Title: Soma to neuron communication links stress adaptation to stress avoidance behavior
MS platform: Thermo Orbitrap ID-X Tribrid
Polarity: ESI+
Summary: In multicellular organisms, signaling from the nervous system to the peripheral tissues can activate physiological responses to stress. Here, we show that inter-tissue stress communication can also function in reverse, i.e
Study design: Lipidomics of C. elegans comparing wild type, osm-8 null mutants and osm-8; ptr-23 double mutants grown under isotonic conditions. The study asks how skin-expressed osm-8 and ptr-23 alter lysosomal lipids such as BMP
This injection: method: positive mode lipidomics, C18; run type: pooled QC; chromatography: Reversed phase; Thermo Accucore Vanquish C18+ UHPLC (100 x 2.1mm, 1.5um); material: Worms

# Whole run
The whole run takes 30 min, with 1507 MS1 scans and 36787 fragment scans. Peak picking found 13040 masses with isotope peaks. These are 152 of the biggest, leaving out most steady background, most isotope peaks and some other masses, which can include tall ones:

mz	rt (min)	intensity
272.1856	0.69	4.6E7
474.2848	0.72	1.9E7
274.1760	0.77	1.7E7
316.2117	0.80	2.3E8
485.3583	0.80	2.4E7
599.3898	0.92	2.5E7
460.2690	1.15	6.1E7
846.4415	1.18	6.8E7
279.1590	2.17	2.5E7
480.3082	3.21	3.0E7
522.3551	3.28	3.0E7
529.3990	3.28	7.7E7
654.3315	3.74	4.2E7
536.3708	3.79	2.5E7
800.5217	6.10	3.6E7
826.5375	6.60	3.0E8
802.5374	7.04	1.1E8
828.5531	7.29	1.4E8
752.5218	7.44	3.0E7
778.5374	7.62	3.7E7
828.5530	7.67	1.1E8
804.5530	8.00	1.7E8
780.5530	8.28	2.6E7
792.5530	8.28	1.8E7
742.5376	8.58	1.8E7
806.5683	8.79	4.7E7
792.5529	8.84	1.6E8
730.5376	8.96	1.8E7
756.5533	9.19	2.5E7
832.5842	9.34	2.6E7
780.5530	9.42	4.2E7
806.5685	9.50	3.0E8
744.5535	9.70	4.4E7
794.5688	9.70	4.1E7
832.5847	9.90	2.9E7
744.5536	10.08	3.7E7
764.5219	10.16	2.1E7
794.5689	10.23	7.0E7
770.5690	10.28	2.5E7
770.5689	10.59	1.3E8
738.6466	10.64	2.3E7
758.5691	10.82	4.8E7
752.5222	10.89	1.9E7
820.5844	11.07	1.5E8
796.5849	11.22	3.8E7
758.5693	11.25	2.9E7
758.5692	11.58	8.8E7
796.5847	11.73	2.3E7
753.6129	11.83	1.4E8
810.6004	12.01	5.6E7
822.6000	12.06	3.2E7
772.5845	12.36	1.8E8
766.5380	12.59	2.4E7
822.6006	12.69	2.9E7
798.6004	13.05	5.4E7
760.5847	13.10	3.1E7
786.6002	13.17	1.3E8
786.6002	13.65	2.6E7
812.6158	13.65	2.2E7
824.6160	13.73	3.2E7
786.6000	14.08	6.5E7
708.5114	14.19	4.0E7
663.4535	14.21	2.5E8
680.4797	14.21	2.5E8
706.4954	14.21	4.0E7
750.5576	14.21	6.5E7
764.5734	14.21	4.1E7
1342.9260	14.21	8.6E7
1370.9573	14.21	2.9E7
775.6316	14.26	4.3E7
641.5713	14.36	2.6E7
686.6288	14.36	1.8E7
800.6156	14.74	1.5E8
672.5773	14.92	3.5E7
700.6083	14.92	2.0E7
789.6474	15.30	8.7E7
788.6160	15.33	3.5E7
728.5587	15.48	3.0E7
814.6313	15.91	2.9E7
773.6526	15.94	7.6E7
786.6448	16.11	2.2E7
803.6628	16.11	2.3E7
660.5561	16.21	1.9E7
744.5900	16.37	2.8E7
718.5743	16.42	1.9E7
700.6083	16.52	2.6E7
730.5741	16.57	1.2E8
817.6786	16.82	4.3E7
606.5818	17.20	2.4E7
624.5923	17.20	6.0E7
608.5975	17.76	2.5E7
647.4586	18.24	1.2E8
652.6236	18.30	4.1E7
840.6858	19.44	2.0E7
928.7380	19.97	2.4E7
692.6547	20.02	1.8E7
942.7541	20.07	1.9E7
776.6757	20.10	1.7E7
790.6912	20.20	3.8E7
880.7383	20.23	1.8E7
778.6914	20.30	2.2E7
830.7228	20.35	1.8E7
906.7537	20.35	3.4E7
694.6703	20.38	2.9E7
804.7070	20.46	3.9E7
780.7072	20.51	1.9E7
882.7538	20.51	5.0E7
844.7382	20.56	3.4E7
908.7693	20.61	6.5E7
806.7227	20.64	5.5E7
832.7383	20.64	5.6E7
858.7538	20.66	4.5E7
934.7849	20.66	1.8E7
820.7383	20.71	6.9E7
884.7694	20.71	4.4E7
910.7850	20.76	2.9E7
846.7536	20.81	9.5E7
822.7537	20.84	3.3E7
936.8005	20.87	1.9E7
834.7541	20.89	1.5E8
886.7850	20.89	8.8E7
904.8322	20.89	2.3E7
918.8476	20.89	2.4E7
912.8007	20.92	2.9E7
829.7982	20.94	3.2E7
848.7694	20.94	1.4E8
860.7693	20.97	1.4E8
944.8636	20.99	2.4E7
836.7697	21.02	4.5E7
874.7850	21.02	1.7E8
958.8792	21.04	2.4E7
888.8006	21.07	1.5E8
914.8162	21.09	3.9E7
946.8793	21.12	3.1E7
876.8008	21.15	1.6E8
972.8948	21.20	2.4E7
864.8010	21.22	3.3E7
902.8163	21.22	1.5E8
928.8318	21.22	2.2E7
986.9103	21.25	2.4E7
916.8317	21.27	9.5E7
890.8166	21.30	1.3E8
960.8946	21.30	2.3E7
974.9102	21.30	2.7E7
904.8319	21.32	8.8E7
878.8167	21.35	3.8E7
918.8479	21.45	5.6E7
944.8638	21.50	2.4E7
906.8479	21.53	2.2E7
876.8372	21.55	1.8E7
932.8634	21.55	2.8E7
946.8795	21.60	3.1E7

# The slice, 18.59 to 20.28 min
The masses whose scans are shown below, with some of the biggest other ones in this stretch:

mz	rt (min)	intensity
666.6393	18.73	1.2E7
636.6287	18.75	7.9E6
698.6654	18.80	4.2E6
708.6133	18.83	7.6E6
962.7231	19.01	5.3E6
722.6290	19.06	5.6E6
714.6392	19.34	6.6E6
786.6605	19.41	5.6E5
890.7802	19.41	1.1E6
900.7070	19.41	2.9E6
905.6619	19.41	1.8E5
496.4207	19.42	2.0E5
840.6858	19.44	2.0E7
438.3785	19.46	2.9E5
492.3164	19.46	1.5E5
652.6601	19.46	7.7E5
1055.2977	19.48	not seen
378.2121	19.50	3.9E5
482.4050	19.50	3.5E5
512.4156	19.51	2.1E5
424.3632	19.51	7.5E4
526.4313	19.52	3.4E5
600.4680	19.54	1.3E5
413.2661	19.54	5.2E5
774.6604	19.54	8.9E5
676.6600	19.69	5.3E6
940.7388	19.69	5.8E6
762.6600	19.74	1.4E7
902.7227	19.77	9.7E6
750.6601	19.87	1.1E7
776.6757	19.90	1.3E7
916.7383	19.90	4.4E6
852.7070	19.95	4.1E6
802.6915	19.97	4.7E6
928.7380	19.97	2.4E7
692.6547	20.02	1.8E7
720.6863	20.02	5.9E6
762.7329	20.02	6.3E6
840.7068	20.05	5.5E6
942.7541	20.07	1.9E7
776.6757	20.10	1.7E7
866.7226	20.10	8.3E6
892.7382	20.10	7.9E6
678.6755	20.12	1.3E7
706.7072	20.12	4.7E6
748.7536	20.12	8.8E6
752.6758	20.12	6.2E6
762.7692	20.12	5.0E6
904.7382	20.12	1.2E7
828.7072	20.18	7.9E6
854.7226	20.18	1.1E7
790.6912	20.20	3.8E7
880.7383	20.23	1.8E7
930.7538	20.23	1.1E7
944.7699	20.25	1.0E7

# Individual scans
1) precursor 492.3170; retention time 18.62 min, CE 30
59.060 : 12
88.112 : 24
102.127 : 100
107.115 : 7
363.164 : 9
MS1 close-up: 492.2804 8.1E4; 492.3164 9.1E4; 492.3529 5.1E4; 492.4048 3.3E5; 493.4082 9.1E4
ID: By mass alone: 102.127 C6H16N+, 88.112 C5H14N+, 59.060 C2H7N2+. The spectrum may be mixed.

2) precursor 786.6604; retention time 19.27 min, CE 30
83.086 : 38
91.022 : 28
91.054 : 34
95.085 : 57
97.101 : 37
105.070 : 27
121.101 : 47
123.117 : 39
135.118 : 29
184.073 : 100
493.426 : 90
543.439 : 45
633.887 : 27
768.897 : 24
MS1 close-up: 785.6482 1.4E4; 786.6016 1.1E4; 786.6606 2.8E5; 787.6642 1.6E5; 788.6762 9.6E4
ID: By mass alone: 123.117 C9H15+, 121.101 C9H13+, 97.101 C7H13+, 95.085 C7H11+, 91.054 C7H7+. Possible markers: 91.054 (benzyl or tropylium).

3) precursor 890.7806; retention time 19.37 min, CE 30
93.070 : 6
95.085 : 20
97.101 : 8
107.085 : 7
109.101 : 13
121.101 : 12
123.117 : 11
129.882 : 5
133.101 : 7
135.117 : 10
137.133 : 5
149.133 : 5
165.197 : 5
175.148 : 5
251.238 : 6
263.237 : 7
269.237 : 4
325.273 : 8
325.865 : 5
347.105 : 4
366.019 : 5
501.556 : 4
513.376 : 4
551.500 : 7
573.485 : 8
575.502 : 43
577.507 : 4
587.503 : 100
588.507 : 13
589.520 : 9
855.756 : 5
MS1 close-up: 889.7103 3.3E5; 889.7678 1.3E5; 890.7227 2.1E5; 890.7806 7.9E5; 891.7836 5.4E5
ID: Ion formula probably C55H104NO7+.
Annotated peaks:
- 93.070 C7H9+
- 95.085 C7H11+
- 97.101 C7H13+
- 107.085 C8H11+
- 109.101 C8H13+
- 121.101 C9H13+
- 123.117 C9H15+
- 133.101 C10H13+
- 135.117 C10H15+
- 137.133 C10H17+
- 149.133 C11H17+
- 175.148 C13H19+
- 263.237 C18H31O+
- 325.273 C20H37O3+
- 513.376 C29H53O7+
- 575.502 C37H67O4+
- 587.503 C38H67O4+

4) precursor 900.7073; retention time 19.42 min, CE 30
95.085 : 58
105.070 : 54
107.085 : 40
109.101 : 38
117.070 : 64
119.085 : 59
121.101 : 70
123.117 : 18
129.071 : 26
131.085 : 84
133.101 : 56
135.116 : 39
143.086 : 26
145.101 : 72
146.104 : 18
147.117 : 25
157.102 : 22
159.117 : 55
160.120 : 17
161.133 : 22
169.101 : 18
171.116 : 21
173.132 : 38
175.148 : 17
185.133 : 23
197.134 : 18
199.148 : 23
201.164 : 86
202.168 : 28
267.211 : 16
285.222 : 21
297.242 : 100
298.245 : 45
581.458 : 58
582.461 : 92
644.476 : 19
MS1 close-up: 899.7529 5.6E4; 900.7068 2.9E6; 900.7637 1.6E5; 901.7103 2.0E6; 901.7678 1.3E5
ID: The ion is C58H94NO6+. (p = 1.00). Class: Glycerolipids.
Annotated peaks:
- 95.085 C7H11+
- 105.070 C8H9+
- 107.085 C8H11+
- 109.101 C8H13+
- 117.070 C9H9+
- 119.085 C9H11+
- 121.101 C9H13+
- 123.117 C9H15+
- 129.071 C10H9+
- 131.085 C10H11+
- 133.101 C10H13+
- 135.116 C10H15+
- 143.086 C11H11+
- 145.101 C11H13+
- 147.117 C11H15+
- 157.102 C12H13+
- 159.117 C12H15+
- 161.133 C12H17+
- 169.101 C13H13+
- 171.116 C13H15+
- 173.132 C13H17+
- 175.148 C13H19+
- 199.148 C15H19+
- 201.164 C15H21+
- 267.211 C20H27+
- 297.242 C18H33O3+
- 581.458 C41H59NO+•

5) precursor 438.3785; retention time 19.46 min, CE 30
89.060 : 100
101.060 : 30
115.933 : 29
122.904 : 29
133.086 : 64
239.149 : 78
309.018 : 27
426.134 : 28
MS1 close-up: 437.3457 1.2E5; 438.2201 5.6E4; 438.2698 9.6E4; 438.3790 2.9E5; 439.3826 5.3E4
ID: C23H52NO6+; most likely C23H48O6 as [M+NH4]+. No structure assigned. (p = 0.88). Class: Organooxygen compounds.
Structure candidates for C23H48O6 [M+NH4]+, most likely first:
- 0.15 2-[2-[2-[2-(2-tridecoxyethoxy)ethoxy]ethoxy]ethoxy]ethanol, CCCCCCCCCCCCCOCCOCCOCCOCCOCCO
- 0.05 CCCCCCCCCCCC(C)OCCOCCOCCOCCOCCO (in silico)
- 0.80 something else
Annotated peaks:
- 101.060 C5H9O2+
- 239.149 C10H23O6+

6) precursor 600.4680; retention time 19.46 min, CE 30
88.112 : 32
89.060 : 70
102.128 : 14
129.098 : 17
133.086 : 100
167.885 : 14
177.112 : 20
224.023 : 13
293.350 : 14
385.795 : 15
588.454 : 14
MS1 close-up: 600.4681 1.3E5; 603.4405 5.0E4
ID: The ion is C30H66NO10+. (p = 0.90). Class: Organooxygen compounds.
Annotated peaks:
- 89.060 C4H9O2+
- 133.086 C6H13O3+
- 177.112 C8H17O4+

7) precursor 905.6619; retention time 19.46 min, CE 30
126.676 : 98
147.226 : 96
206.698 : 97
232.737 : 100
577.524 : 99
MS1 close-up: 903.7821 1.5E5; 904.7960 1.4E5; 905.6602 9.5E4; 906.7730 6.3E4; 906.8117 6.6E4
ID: Ion formula probably C58H90NaO6+. Another ion of the same compound would help confirm this. Some main peaks are unassigned, so the spectrum may be mixed.

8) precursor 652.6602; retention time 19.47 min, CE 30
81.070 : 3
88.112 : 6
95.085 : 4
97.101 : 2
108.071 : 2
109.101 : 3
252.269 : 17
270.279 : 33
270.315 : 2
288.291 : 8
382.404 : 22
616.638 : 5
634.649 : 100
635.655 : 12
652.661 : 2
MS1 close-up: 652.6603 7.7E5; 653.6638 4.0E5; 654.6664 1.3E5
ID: C42H86NO3+; most likely C42H85NO3 as [M+H]+. No structure assigned. (p = 1.00). Class: Sphingolipids.
Annotated peaks:
- 88.112 C5H14N+
- 95.085 C7H11+
- 252.269 C17H34N+
- 270.279 C17H36NO+
- 382.404 C25H52NO+
- 616.638 C42H82NO+
- 634.649 C42H84NO2+
- 652.661 precursor

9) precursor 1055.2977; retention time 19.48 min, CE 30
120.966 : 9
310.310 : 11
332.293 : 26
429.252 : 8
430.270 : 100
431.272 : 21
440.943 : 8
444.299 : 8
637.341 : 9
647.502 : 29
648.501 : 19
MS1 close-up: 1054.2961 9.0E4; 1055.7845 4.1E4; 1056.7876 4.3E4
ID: Reads as siloxane background ion. A better scan would help confirm this. (p = 0.93)

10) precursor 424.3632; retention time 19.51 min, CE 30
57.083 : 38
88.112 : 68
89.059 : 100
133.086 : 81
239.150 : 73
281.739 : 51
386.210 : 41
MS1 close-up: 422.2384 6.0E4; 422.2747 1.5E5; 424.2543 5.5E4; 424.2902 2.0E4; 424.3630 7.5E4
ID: The ion is C22H50NO6+. (p = 0.99) Class: Organooxygen compounds.

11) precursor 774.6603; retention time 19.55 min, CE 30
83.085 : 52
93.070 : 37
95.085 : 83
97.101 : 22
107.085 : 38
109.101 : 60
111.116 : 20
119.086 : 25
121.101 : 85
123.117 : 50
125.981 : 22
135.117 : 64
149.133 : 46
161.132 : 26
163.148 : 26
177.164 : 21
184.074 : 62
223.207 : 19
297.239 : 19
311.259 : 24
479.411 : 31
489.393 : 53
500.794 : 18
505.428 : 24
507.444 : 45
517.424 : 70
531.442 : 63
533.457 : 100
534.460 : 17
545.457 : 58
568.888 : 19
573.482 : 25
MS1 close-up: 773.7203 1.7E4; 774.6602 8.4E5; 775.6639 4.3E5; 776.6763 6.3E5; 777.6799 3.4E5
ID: [M+NH4]+ of TG 45:4, C48H84O6 (rule-based lipid annotation). Sum composition; the individual chains are not resolved.
Annotated peaks:
- 83.085 C6H11+
- 93.070 C7H9+
- 95.085 C7H11+
- 97.101 C7H13+
- 107.085 C8H11+
- 109.101 C8H13+
- 111.116 C8H15+
- 119.086 C9H11+
- 121.101 C9H13+
- 123.117 C9H15+
- 125.981 C4NO4+
- 135.117 C10H15+
- 149.133 C11H17+
- 161.132 C12H17+
- 163.148 C12H19+
- 177.164 C13H21+
- 489.393 C31H53O4+
- 517.424 C33H57O4+
- 533.457 C34H61O4+
- 545.457 C35H61O4+

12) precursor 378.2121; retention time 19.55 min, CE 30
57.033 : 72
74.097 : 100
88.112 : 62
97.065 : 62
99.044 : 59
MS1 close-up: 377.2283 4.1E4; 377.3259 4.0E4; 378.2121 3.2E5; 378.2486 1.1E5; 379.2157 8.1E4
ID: Ion formula probably C17H32NO8+. (p = 0.54).
Annotated peaks:
- 57.033 C3H5O+
- 74.097 C4H12N+
- 88.112 C5H14N+
- 97.065 C6H9O+
- 99.044 C5H7O2+

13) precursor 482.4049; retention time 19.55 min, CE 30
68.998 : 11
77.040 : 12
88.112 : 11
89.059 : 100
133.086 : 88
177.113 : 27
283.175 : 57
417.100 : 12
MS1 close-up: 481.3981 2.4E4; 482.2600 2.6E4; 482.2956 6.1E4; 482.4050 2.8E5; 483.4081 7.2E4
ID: C25H56NO7+; most likely C25H52O7 as [M+NH4]+. No structure assigned. (p = 0.93). Class: Organooxygen compounds.
Structure candidates for C25H52O7 [M+NH4]+, most likely first:
- 0.28 CCCCCCCCCCCCCOCCOCCOCCOCCOCCOCCO
- 0.06 CCCCCCCCCCCC(C)OCCOCCOCCOCCOCCOCCO (in silico)
- 0.66 something else
Annotated peaks:
- 68.998 C3HO2+
- 283.175 C12H27O7+

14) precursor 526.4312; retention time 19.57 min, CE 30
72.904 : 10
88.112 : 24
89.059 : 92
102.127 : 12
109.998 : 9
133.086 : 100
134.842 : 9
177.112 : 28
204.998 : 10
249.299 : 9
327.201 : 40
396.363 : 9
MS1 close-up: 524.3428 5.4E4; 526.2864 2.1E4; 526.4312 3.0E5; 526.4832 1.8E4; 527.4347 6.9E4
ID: The ion is C27H60NO8+. (p = 0.99). Class: Organooxygen compounds.
Annotated peaks:
- 327.201 C14H31O8+

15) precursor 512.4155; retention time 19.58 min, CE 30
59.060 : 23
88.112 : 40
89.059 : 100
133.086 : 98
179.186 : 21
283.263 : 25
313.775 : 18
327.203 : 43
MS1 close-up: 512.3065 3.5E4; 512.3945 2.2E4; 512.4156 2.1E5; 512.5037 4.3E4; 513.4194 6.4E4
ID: The ion is C26H58NO8+. (p = 0.99). Class: Organooxygen compounds.
Annotated peaks:
- 89.059 C4H9O2+
- 133.086 C6H13O3+

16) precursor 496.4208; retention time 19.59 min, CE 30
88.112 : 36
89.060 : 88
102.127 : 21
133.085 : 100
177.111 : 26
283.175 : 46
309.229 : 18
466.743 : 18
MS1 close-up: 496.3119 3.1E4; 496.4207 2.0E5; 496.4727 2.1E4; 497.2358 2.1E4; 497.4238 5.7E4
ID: The ion is C26H58NO7+. (p = 0.92).
Annotated peaks:
- 283.175 C12H27O7+

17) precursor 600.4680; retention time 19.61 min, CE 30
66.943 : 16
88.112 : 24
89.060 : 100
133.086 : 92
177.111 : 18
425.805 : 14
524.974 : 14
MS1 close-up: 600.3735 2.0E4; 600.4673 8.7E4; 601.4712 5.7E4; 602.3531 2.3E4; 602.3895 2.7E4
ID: The ion is C30H66NO10+. (p = 0.99). Class: Organooxygen compounds.
Annotated peaks:
- 89.060 C4H9O2+
- 133.086 C6H13O3+
- 177.111 C8H17O4+

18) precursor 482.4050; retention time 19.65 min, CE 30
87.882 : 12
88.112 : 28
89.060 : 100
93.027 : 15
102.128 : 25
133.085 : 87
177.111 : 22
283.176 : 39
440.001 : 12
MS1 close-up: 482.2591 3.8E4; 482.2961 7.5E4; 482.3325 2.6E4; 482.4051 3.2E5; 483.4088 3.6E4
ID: The ion is C25H56NO7+. (p = 0.98) Class: Organooxygen compounds.

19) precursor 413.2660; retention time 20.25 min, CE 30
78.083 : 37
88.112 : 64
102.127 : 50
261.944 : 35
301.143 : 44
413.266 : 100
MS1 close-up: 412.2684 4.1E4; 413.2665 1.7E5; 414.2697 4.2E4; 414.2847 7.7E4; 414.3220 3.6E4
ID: Ion formula probably C24H38NaO4+. A better scan would help confirm this. Some main peaks are unassigned, so the spectrum may be mixed.

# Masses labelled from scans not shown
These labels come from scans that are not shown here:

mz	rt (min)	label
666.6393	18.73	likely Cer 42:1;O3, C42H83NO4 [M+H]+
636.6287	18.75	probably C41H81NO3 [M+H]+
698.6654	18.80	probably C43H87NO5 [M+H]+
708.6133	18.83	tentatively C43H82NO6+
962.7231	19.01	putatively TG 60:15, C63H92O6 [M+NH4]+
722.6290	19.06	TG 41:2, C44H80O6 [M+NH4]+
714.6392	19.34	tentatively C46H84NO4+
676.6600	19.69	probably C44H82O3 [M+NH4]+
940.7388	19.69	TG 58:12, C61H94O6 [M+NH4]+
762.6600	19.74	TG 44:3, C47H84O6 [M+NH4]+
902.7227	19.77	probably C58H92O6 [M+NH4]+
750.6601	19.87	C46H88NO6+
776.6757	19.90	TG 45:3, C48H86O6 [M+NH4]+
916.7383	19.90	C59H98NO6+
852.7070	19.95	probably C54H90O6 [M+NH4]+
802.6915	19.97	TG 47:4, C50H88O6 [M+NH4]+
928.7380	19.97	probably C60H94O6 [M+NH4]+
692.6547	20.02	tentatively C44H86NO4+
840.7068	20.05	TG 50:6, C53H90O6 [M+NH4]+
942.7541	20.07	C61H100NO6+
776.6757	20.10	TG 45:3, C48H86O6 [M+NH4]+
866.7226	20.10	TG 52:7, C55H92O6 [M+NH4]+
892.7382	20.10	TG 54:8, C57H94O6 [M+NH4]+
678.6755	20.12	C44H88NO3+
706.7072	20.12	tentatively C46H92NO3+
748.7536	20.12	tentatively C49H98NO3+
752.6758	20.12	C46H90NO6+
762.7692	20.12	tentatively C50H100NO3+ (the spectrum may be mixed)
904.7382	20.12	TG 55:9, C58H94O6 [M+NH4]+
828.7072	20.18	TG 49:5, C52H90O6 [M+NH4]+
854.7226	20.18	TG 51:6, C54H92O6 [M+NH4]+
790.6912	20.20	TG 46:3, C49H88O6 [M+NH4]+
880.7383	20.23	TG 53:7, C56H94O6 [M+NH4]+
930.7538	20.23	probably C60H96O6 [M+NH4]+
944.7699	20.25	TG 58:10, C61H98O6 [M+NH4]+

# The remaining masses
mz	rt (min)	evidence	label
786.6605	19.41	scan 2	unlabelled
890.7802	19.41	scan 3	tentatively C55H104NO7+
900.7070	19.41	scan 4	C58H94NO6+
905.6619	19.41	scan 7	tentatively C58H90NaO6+ (the spectrum may be mixed)
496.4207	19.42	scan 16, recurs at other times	C26H58NO7+ (perhaps background, or a peak's tail)
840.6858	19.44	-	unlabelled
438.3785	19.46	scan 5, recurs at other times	probably C23H48O6 [M+NH4]+ (perhaps background, or a peak's tail)
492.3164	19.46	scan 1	unlabelled
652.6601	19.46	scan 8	probably C42H85NO3 [M+H]+
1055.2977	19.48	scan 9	probably a siloxane background ion (not in the survey scan, so doubtful)
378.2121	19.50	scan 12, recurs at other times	tentatively C17H32NO8+ (perhaps background, or a peak's tail)
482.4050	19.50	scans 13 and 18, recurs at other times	probably C25H52O7 [M+NH4]+ (perhaps background, or a peak's tail)
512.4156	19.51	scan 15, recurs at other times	C26H58NO8+ (perhaps background, or a peak's tail)
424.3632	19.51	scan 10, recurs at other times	C22H50NO6+ (perhaps background, or a peak's tail)
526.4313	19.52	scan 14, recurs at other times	C27H60NO8+ (perhaps background, or a peak's tail)
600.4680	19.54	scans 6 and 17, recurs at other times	C30H66NO10+ (perhaps background, or a peak's tail)
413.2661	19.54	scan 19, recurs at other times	tentatively C24H38NaO4+ (the spectrum may be mixed) (perhaps background, or a peak's tail)
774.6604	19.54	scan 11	TG 45:4, C48H84O6 [M+NH4]+
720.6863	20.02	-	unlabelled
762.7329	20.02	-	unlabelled